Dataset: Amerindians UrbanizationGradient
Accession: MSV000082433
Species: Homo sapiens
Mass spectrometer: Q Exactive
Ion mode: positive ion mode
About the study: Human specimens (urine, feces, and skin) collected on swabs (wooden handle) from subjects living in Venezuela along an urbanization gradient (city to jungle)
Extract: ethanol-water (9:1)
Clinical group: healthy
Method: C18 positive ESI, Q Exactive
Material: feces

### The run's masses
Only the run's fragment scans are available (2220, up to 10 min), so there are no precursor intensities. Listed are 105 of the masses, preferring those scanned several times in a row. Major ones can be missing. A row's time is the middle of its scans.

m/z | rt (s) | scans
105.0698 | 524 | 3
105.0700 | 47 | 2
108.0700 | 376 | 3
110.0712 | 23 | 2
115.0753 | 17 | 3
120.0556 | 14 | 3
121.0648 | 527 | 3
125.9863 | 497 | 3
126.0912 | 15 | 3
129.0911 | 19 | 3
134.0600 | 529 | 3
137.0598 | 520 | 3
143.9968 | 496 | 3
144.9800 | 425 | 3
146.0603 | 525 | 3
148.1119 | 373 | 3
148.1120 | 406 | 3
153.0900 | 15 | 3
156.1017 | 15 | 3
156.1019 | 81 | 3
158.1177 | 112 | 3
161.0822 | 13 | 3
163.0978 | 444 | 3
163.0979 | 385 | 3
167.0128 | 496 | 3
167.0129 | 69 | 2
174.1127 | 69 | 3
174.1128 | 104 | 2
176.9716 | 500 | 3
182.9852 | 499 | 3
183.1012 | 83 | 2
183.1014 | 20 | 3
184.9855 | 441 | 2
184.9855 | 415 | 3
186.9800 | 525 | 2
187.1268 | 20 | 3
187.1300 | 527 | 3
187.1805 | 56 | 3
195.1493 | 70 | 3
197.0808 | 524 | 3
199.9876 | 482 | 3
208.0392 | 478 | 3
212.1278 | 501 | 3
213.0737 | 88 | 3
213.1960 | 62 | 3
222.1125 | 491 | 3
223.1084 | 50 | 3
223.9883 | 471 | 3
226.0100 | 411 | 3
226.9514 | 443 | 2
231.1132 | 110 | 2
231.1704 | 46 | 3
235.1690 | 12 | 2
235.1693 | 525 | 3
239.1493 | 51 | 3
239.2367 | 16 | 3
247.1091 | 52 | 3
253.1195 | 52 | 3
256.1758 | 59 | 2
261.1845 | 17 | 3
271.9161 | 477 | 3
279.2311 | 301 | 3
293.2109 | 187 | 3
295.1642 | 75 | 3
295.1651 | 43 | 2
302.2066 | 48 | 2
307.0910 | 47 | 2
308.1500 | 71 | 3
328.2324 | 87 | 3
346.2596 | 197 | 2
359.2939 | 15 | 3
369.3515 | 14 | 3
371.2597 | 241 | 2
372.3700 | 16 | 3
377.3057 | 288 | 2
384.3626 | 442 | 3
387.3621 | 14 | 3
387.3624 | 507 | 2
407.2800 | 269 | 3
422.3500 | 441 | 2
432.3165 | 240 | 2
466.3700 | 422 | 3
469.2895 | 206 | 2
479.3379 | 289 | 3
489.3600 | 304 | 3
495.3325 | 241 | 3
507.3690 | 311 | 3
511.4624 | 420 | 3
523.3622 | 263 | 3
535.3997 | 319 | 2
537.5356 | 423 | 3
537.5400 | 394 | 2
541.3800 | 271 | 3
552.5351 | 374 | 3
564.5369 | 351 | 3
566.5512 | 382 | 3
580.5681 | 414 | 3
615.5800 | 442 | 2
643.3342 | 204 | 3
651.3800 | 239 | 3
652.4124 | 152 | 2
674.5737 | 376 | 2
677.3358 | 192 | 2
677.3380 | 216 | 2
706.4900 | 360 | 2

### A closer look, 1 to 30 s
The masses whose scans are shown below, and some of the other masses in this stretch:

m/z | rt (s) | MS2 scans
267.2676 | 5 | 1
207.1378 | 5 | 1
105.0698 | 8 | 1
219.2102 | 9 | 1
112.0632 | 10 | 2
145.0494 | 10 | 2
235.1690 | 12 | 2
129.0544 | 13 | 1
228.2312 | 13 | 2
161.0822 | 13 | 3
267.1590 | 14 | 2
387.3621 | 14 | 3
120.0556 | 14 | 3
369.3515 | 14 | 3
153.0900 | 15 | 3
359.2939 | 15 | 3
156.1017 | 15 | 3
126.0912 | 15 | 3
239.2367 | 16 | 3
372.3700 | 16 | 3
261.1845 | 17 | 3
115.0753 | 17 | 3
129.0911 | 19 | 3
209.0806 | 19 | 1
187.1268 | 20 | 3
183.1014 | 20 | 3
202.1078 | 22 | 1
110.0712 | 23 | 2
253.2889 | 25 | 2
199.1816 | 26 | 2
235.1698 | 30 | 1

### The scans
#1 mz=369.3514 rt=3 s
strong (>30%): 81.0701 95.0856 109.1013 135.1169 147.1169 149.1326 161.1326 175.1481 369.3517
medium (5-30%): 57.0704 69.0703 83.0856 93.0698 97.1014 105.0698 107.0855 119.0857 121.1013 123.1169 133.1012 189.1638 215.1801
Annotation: Ion formula C27H45+; adduct and structure open. Likely class: Steroids and steroid derivatives.
Fragment ions: 369.3517 precursor; 215.1801 C16H23+ (loss of C11H22); 189.1638 C14H21+ (loss of C13H24); 175.1481 C13H19+ (loss of C14H26); 161.1326 C12H17+; 149.1326 C11H17+; 147.1169 C11H15+; 135.1169 C10H15+; 133.1012 C10H13+; 123.1169 C9H15+; 119.0857 C9H11+; 109.1013 C8H13+; 107.0855 C8H11+; 105.0698 C8H9+; 97.1014 C7H13+; 95.0856 C7H11+; 93.0698 C7H9+; 83.0856 C6H11+; 81.0701 C6H9+; 69.0703 C5H9+; 57.0704 C4H9+

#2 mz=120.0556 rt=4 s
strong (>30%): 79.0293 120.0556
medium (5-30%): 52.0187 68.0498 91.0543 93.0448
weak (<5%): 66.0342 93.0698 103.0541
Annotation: Ion formula C6H6N3+; adduct and structure open.
Fragment ions: 120.0556 precursor; 93.0448 C5H5N2+ (loss of HCN); 79.0293 C4H3N2+ (loss of C2H3N); 66.0342 C4H4N+ (loss of C2H2N2); 52.0187 C3H2N+ (loss of C3H4N2)

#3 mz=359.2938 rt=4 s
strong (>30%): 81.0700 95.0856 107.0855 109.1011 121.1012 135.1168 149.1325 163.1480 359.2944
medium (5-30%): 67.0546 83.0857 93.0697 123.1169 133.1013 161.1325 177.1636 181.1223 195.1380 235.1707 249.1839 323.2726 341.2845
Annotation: Neutral formula C24H40O3 ([M+H-H2O]+); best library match Lithocholic acid, SMILES CC(CCC(=O)O)C1CCC2C3CCC4CC(O)CCC4(C)C3CCC12C.
Fragment ions: 359.2944 precursor; 341.2845 C24H37O+ (loss of H2O); 249.1839 C16H25O2+ (loss of C8H14); 235.1707 C15H23O2+ (loss of C9H16); 195.1380 C12H19O2+ (loss of C12H20); 181.1223 C11H17O2+ (loss of C13H22); 177.1636 C13H21+ (loss of C11H18O2); 163.1480 C12H19+ (loss of C12H20O2); 161.1325 C12H17+ (loss of C12H22O2); 149.1325 C11H17+; 135.1168 C10H15+; 133.1013 C10H13+; 123.1169 C9H15+; 109.1011 C8H13+; 107.0855 C8H11+; 95.0856 C7H11+; 93.0697 C7H9+; 83.0857 C6H11+; 81.0700 C6H9+; 67.0546 C5H7+

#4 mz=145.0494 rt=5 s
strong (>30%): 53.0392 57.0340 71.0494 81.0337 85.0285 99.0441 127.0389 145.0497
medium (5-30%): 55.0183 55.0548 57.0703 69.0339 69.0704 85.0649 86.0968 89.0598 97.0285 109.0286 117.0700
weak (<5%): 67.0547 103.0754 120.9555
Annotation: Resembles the [M+H-H2O]+ spectrum of Monomethyl glutaric acid (COC(=O)CCCC(=O)O, m/z 129.0546); the precursor differs by +O. That gives C6H9O4+. Treat the relationship as a lead only.
Fragment ions: 145.0497 precursor; 127.0389 C6H7O3+ (loss of H2O); 99.0441 C5H7O2+ (loss of CH2O2); 97.0285 C5H5O2+ (loss of CH4O2); 85.0285 C4H5O2+ (loss of C2H4O2); 81.0337 C5H5O+ (loss of CH2O2 + H2O); 71.0494 C4H7O+ (loss of C2H2O3); 69.0339 C4H5O+ (loss of C2H4O3); 67.0547 C5H7+ (loss of CH2O4); 57.0340 C3H5O+ (loss of C3H4O3); 55.0548 C4H7+ (loss of C2H2O4); 55.0183 C3H3O+ (loss of C3H6O3); 53.0392 C4H5+ (loss of C2H4O4)

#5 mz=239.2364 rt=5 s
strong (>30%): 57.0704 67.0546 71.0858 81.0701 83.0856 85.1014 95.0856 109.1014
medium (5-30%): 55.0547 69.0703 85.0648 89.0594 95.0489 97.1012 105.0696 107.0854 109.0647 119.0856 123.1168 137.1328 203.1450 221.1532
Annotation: Ion formula C16H31O+; adduct and structure open. Likely class: Fatty Acyls.
Fragment ions: 137.1328 C10H17+ (loss of C6H14O); 123.1168 C9H15+ (loss of C7H16O); 109.1014 C8H13+ (loss of C8H18O); 107.0854 C8H11+; 97.1012 C7H13+ (loss of C9H18O); 95.0856 C7H11+ (loss of C9H20O); 85.1014 C6H13+ (loss of C10H18O); 85.0648 C5H9O+ (loss of C11H22); 83.0856 C6H11+ (loss of C10H20O); 81.0701 C6H9+ (loss of C10H22O); 71.0858 C5H11+ (loss of C11H20O); 69.0703 C5H9+ (loss of C11H22O); 67.0546 C5H7+ (loss of C11H24O); 57.0704 C4H9+ (loss of C12H22O); 55.0547 C4H7+ (loss of C12H24O)

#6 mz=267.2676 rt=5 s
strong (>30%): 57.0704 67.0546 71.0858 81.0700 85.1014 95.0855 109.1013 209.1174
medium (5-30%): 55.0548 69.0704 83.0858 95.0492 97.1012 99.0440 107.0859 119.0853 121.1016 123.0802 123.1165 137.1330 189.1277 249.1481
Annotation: Ion formula C18H35O+; adduct and structure open.
Fragment ions: 137.1330 C10H17+ (loss of C8H18O); 123.1165 C9H15+ (loss of C9H20O); 109.1013 C8H13+ (loss of C10H22O); 107.0859 C8H11+; 97.1012 C7H13+ (loss of C11H22O); 95.0855 C7H11+ (loss of C11H24O); 85.1014 C6H13+ (loss of C12H22O); 83.0858 C6H11+ (loss of C12H24O); 81.0700 C6H9+ (loss of C12H26O); 71.0858 C5H11+ (loss of C13H24O); 69.0704 C5H9+ (loss of C13H26O); 67.0546 C5H7+; 57.0704 C4H9+; 55.0548 C4H7+

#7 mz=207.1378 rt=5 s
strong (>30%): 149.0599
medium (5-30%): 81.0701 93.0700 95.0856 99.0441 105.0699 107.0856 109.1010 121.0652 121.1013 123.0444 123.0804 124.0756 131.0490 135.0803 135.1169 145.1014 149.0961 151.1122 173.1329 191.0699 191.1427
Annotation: Ion formula C13H19O2+; adduct and structure open.
Fragment ions: 151.1122 C10H15O+ (loss of C3H4O); 149.0961 C10H13O+ (loss of C3H6O); 149.0599 C9H9O2+ (loss of C4H10); 145.1014 C11H13+ (loss of C2H6O2); 135.1169 C10H15+ (loss of C3H4O2); 135.0803 C9H11O+ (loss of C4H8O); 123.0804 C8H11O+ (loss of C5H8O); 123.0444 C7H7O2+ (loss of C6H12); 121.0652 C8H9O+ (loss of C5H10O); 109.1010 C8H13+ (loss of C5H6O2); 107.0856 C8H11+ (loss of C5H8O2); 105.0699 C8H9+ (loss of C5H10O2); 99.0441 C5H7O2+ (loss of C8H12); 95.0856 C7H11+ (loss of C6H8O2); 93.0700 C7H9+ (loss of C6H10O2); 81.0701 C6H9+ (loss of C7H10O2)

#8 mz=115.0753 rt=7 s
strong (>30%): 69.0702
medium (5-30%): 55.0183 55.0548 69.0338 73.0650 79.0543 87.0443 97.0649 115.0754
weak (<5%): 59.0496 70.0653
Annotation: Level 3: related to the [M+H]+ ion of Mevalolactone, CC1(O)CCOC(=O)C1, with -O (-15.9949 Da). So [M+H]+ of C6H10O2. Probably one oxygen fewer (a deoxy form); the site is not known.
Fragment ions: 115.0754 precursor; 97.0649 C6H9O+ (loss of H2O); 87.0443 C4H7O2+ (loss of C2H4); 79.0543 C6H7+ (loss of 2 H2O); 73.0650 C4H9O+ (loss of C2H2O); 69.0702 C5H9+ (loss of CH2O2); 69.0338 C4H5O+ (loss of C2H6O); 59.0496 C3H7O+ (loss of C3H4O); 55.0548 C4H7+ (loss of C2H4O2)

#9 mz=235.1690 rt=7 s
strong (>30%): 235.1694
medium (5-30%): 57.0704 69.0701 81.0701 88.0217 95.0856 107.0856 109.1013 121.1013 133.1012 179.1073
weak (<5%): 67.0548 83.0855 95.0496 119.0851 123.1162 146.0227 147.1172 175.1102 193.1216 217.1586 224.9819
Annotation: Ion formula C15H23O2+; adduct and structure open.
Fragment ions: 235.1694 precursor; 217.1586 C15H21O+ (loss of H2O); 193.1216 C12H17O2+ (loss of C3H6); 179.1073 C11H15O2+ (loss of C4H8); 147.1172 C11H15+ (loss of C4H8O2); 133.1012 C10H13+ (loss of C5H10O2); 123.1162 C9H15+ (loss of C6H8O2); 119.0851 C9H11+ (loss of C6H12O2); 109.1013 C8H13+ (loss of C7H10O2); 107.0856 C8H11+ (loss of C7H12O2); 95.0856 C7H11+ (loss of C8H12O2); 95.0496 C6H7O+ (loss of C9H16O); 83.0855 C6H11+ (loss of C9H12O2); 81.0701 C6H9+ (loss of C9H14O2); 69.0701 C5H9+ (loss of C10H14O2); 67.0548 C5H7+ (loss of C10H16O2); 57.0704 C4H9+ (loss of C11H14O2)

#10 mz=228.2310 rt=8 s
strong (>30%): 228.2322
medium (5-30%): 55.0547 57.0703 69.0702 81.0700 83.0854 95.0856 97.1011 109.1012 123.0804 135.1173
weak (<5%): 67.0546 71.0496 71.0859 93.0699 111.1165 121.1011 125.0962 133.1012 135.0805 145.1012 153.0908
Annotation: Ion formula C14H30NO+; adduct and structure open.
Fragment ions: 228.2322 precursor; 125.0962 C8H13O+; 111.1165 C8H15+ (loss of C6H15NO); 109.1012 C8H13+; 97.1011 C7H13+ (loss of C7H17NO); 95.0856 C7H11+; 93.0699 C7H9+; 83.0854 C6H11+ (loss of C8H19NO); 81.0700 C6H9+; 71.0859 C5H11+ (loss of C9H19NO); 71.0496 C4H7O+ (loss of C10H23N); 69.0702 C5H9+ (loss of C9H21NO); 67.0546 C5H7+; 57.0703 C4H9+ (loss of C10H21NO); 55.0547 C4H7+ (loss of C10H23NO)

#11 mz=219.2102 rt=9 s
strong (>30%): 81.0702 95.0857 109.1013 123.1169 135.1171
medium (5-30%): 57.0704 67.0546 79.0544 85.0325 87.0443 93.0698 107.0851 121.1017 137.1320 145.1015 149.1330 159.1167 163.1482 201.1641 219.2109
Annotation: Ion formula C16H27+; adduct and structure open.
Fragment ions: 219.2109 precursor; 163.1482 C12H19+ (loss of C4H8); 149.1330 C11H17+ (loss of C5H10); 137.1320 C10H17+ (loss of C6H10); 135.1171 C10H15+ (loss of C6H12); 123.1169 C9H15+ (loss of C7H12); 109.1013 C8H13+ (loss of C8H14); 107.0851 C8H11+ (loss of C8H16); 95.0857 C7H11+ (loss of C9H16); 93.0698 C7H9+ (loss of C9H18); 81.0702 C6H9+ (loss of C10H18); 79.0544 C6H7+ (loss of C10H20); 67.0546 C5H7+ (loss of C11H20); 57.0704 C4H9+ (loss of C12H18)

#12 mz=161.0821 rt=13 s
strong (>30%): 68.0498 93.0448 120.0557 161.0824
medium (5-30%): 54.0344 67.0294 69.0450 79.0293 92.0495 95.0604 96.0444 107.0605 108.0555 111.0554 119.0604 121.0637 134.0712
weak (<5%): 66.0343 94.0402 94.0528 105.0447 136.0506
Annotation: Ion formula C8H9N4+; adduct and structure open.
Fragment ions: 161.0824 precursor; 134.0712 C7H8N3+ (loss of HCN); 121.0637 C6H7N3+•; 120.0557 C6H6N3+ (loss of C2H3N); 119.0604 C7H7N2+ (loss of CH2N2); 108.0555 C5H6N3+ (loss of C3H3N); 107.0605 C6H7N2+ (loss of C2H2N2); 95.0604 C5H7N2+ (loss of C3H2N2); 93.0448 C5H5N2+ (loss of C3H4N2); 92.0495 C6H6N+ (loss of C2H3N3); 79.0293 C4H3N2+ (loss of C4H6N2); 69.0450 C3H5N2+ (loss of C5H4N2); 68.0498 C4H6N+ (loss of C4H3N3); 67.0294 C3H3N2+ (loss of C5H6N2); 66.0343 C4H4N+ (loss of C4H5N3); 54.0344 C3H4N+ (loss of C5H5N3)

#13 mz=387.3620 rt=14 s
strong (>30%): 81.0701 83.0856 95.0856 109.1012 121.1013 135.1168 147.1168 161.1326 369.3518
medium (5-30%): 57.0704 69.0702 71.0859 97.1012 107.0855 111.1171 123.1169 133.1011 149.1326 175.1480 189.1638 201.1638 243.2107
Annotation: C27H47O+; most likely C27H46O as [M+H]+. No structure assigned.
Fragment ions: 369.3518 C27H45+ (loss of H2O); 243.2107 C18H27+ (loss of C9H20O); 201.1638 C15H21+ (loss of C12H26O); 189.1638 C14H21+ (loss of C13H26O); 175.1480 C13H19+; 161.1326 C12H17+; 149.1326 C11H17+; 147.1168 C11H15+; 135.1168 C10H15+; 133.1011 C10H13+; 123.1169 C9H15+; 111.1171 C8H15+; 109.1012 C8H13+; 107.0855 C8H11+; 97.1012 C7H13+; 95.0856 C7H11+; 83.0856 C6H11+; 81.0701 C6H9+; 71.0859 C5H11+; 69.0702 C5H9+; 57.0704 C4H9+
Possible structures for C27H46O [M+H]+ (probability): 17% Cholestan-3-One, CC(C)CCCC(C)C1CCC2C3CCC4CC(=O)CCC4(C)C3CCC12C; 5% CC(C)CCCC(C)C1CCC2C3CCC4CC(O)CCC45CC35CCC12C; 78% other

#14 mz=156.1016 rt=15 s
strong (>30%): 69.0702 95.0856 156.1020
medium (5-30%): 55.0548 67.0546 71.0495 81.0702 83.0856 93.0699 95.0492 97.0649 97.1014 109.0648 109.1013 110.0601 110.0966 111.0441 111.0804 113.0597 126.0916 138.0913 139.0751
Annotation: Ion formula C8H14NO2+; adduct and structure open.
Fragment ions: 156.1020 precursor; 139.0751 C8H11O2+ (loss of NH3); 138.0913 C8H12NO+ (loss of H2O); 126.0916 C7H12NO+ (loss of CH2O); 113.0597 C6H9O2+ (loss of C2H5N); 111.0804 C7H11O+ (loss of CH3NO); 111.0441 C6H7O2+ (loss of C2H7N); 110.0966 C7H12N+ (loss of CH2O2); 110.0601 C6H8NO+ (loss of C2H6O); 109.0648 C7H9O+ (loss of CH5NO); 97.1014 C7H13+ (loss of CHNO2); 97.0649 C6H9O+ (loss of C2H5NO); 95.0856 C7H11+ (loss of CH3NO2); 95.0492 C6H7O+ (loss of C2H7NO); 93.0699 C7H9+ (loss of CH5NO2); 83.0856 C6H11+ (loss of C2H3NO2); 81.0702 C6H9+ (loss of C2H5NO2); 71.0495 C4H7O+ (loss of C4H7NO); 69.0702 C5H9+ (loss of C3H5NO2); 67.0546 C5H7+ (loss of C3H7NO2); 55.0548 C4H7+ (loss of C4H7NO2)

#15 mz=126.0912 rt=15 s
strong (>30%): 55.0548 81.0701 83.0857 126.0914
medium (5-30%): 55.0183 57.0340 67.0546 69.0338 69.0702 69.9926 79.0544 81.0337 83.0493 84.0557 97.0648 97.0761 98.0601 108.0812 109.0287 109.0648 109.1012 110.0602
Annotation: Ion formula C7H12NO+; adduct and structure open.
Fragment ions: 126.0914 precursor; 110.0602 C6H8NO+ (loss of CH4); 109.0648 C7H9O+ (loss of NH3); 108.0812 C7H10N+ (loss of H2O); 98.0601 C5H8NO+ (loss of C2H4); 97.0648 C6H9O+ (loss of CH3N); 83.0857 C6H11+ (loss of HNCO); 83.0493 C5H7O+ (loss of C2H5N); 81.0701 C6H9+ (loss of CH3NO); 81.0337 C5H5O+ (loss of C2H7N); 79.0544 C6H7+ (loss of CH5NO); 69.0702 C5H9+ (loss of C2H3NO); 69.0338 C4H5O+ (loss of C3H7N); 67.0546 C5H7+ (loss of C2H5NO); 57.0340 C3H5O+ (loss of C4H7N); 55.0548 C4H7+ (loss of C3H5NO); 55.0183 C3H3O+ (loss of C4H9N)

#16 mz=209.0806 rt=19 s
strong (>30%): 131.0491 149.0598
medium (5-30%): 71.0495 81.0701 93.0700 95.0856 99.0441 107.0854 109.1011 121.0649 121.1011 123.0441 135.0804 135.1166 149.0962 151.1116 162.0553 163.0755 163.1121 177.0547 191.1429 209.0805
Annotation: Ion formula C11H13O4+; adduct and structure open.
Fragment ions: 209.0805 precursor; 177.0547 C10H9O3+ (loss of CH4O); 163.0755 C10H11O2+ (loss of CH2O2); 149.0598 C9H9O2+ (loss of C2H4O2); 135.0804 C9H11O+ (loss of C2H2O3); 131.0491 C9H7O+ (loss of C2H6O3); 123.0441 C7H7O2+ (loss of C4H6O2); 121.0649 C8H9O+ (loss of C3H4O3); 109.1011 C8H13+ (loss of C3O4); 107.0854 C8H11+ (loss of C3H2O4); 99.0441 C5H7O2+ (loss of C6H6O2); 95.0856 C7H11+ (loss of C4H2O4); 93.0700 C7H9+ (loss of C4H4O4); 81.0701 C6H9+ (loss of C5H4O4); 71.0495 C4H7O+ (loss of C7H6O3)

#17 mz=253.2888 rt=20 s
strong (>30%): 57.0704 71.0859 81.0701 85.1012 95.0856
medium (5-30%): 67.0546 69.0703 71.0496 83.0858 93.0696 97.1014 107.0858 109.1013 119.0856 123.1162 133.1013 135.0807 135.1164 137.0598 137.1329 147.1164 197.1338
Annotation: Ion formula C18H37+; adduct and structure open.
Fragment ions: 97.1014 C7H13+ (loss of C11H24); 85.1012 C6H13+ (loss of C12H24); 83.0858 C6H11+ (loss of C12H26); 71.0859 C5H11+ (loss of C13H26); 69.0703 C5H9+ (loss of C13H28); 57.0704 C4H9+ (loss of C14H28)

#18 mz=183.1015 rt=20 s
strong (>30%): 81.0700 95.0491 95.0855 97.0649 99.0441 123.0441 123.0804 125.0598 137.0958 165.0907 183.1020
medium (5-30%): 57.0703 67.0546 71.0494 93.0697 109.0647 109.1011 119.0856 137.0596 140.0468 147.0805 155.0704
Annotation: Ion formula C10H15O3+; adduct and structure open.
Fragment ions: 183.1020 precursor; 165.0907 C10H13O2+ (loss of H2O); 155.0704 C8H11O3+ (loss of C2H4); 147.0805 C10H11O+ (loss of 2 H2O); 140.0468 C7H8O3+•; 137.0958 C9H13O+ (loss of CH2O2); 137.0596 C8H9O2+ (loss of C2H6O); 125.0598 C7H9O2+ (loss of C3H6O); 123.0804 C8H11O+ (loss of C2H4O2); 123.0441 C7H7O2+ (loss of C3H8O); 119.0856 C9H11+ (loss of CH2O2 + H2O); 109.1011 C8H13+ (loss of C2H2O3); 109.0647 C7H9O+ (loss of C3H6O2); 99.0441 C5H7O2+ (loss of C5H8O); 97.0649 C6H9O+ (loss of C4H6O2); 95.0855 C7H11+ (loss of C3H4O3); 95.0491 C6H7O+ (loss of C4H8O2); 93.0697 C7H9+ (loss of C3H6O3); 81.0700 C6H9+ (loss of C4H6O3); 71.0494 C4H7O+ (loss of C6H8O2); 67.0546 C5H7+ (loss of C5H8O3); 57.0703 C4H9+ (loss of C6H6O3)

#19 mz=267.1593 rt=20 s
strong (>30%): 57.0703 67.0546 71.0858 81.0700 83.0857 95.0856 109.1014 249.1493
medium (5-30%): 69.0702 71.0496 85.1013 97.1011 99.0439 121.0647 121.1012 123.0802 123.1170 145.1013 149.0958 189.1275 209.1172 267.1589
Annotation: Ion formula C15H23O4+; adduct and structure open.
Fragment ions: 267.1589 precursor; 249.1493 C15H21O3+ (loss of H2O); 209.1172 C12H17O3+ (loss of C3H6O); 189.1275 C13H17O+ (loss of C2H6O3); 149.0958 C10H13O+ (loss of C5H10O3); 145.1013 C11H13+ (loss of C4H10O4); 123.1170 C9H15+ (loss of C6H8O4); 123.0802 C8H11O+ (loss of C7H12O3); 121.0647 C8H9O+ (loss of C7H14O3); 109.1014 C8H13+ (loss of C7H10O4); 99.0439 C5H7O2+ (loss of C10H16O2); 97.1011 C7H13+ (loss of C8H10O4); 95.0856 C7H11+ (loss of C8H12O4); 85.1013 C6H13+ (loss of C9H10O4); 83.0857 C6H11+ (loss of C9H12O4); 81.0700 C6H9+ (loss of C9H14O4); 71.0858 C5H11+ (loss of C10H12O4); 71.0496 C4H7O+ (loss of C11H16O3); 69.0702 C5H9+ (loss of C10H14O4); 67.0546 C5H7+; 57.0703 C4H9+

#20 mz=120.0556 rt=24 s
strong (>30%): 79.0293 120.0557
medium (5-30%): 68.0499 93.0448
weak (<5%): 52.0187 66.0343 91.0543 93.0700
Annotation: Ion formula C6H6N3+; adduct and structure open.
Fragment ions: 120.0557 precursor; 93.0448 C5H5N2+ (loss of HCN); 79.0293 C4H3N2+ (loss of C2H3N); 66.0343 C4H4N+ (loss of C2H2N2); 52.0187 C3H2N+ (loss of C3H4N2)

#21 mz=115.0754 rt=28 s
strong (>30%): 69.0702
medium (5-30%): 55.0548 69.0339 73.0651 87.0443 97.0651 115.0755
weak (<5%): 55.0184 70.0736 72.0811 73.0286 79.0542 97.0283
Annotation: Level 3: related to the [M+H]+ ion of Mevalolactone, CC1(O)CCOC(=O)C1, with -O (-15.9949 Da). That gives C6H10O2 ([M+H]+). Suggests one oxygen fewer (a deoxy form). The link is tentative.
Fragment ions: 115.0755 precursor; 97.0651 C6H9O+ (loss of H2O); 87.0443 C4H7O2+ (loss of C2H4); 79.0542 C6H7+ (loss of 2 H2O); 73.0651 C4H9O+ (loss of C2H2O); 69.0702 C5H9+ (loss of CH2O2); 69.0339 C4H5O+ (loss of C2H6O); 55.0548 C4H7+ (loss of C2H4O2)

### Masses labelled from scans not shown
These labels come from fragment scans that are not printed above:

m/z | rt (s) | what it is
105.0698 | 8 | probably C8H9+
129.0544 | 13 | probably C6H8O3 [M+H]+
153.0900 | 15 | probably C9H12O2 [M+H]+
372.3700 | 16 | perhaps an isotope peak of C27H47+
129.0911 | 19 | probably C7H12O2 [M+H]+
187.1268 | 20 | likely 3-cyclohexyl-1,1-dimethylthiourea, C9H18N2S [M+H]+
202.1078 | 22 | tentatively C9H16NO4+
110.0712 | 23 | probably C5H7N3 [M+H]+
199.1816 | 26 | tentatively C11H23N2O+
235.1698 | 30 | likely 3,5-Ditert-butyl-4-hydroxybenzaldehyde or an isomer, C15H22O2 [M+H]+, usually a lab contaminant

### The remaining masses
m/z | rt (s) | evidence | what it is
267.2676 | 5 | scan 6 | C18H35O+
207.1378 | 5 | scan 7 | C13H19O2+
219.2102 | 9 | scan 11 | C16H27+
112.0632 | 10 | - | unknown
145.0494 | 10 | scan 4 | C6H9O4+
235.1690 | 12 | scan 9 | C15H23O2+
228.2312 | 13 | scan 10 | C14H30NO+
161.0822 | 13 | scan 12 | C8H9N4+
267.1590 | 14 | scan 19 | C15H23O4+
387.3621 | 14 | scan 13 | probably C27H46O [M+H]+
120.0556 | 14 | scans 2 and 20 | C6H6N3+
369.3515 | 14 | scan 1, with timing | probably [M+H-H2O]+ of the molecule that gives 387.3621 (C27H46O)
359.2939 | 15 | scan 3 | putatively Lithocholic acid, C24H40O3 [M+H-H2O]+
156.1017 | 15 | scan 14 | C8H14NO2+
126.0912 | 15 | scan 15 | C7H12NO+
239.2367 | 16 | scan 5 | C16H31O+
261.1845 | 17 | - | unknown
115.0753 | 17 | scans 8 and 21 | probably C6H10O2 [M+H]+
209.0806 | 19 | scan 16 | C11H13O4+
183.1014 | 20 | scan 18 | C10H15O3+
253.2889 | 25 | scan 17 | C18H37+

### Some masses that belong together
- At 14 s, 2 masses probably come from one molecule, C27H46O: 387.3621 [M+H]+ and 369.3515 [M+H-H2O]+.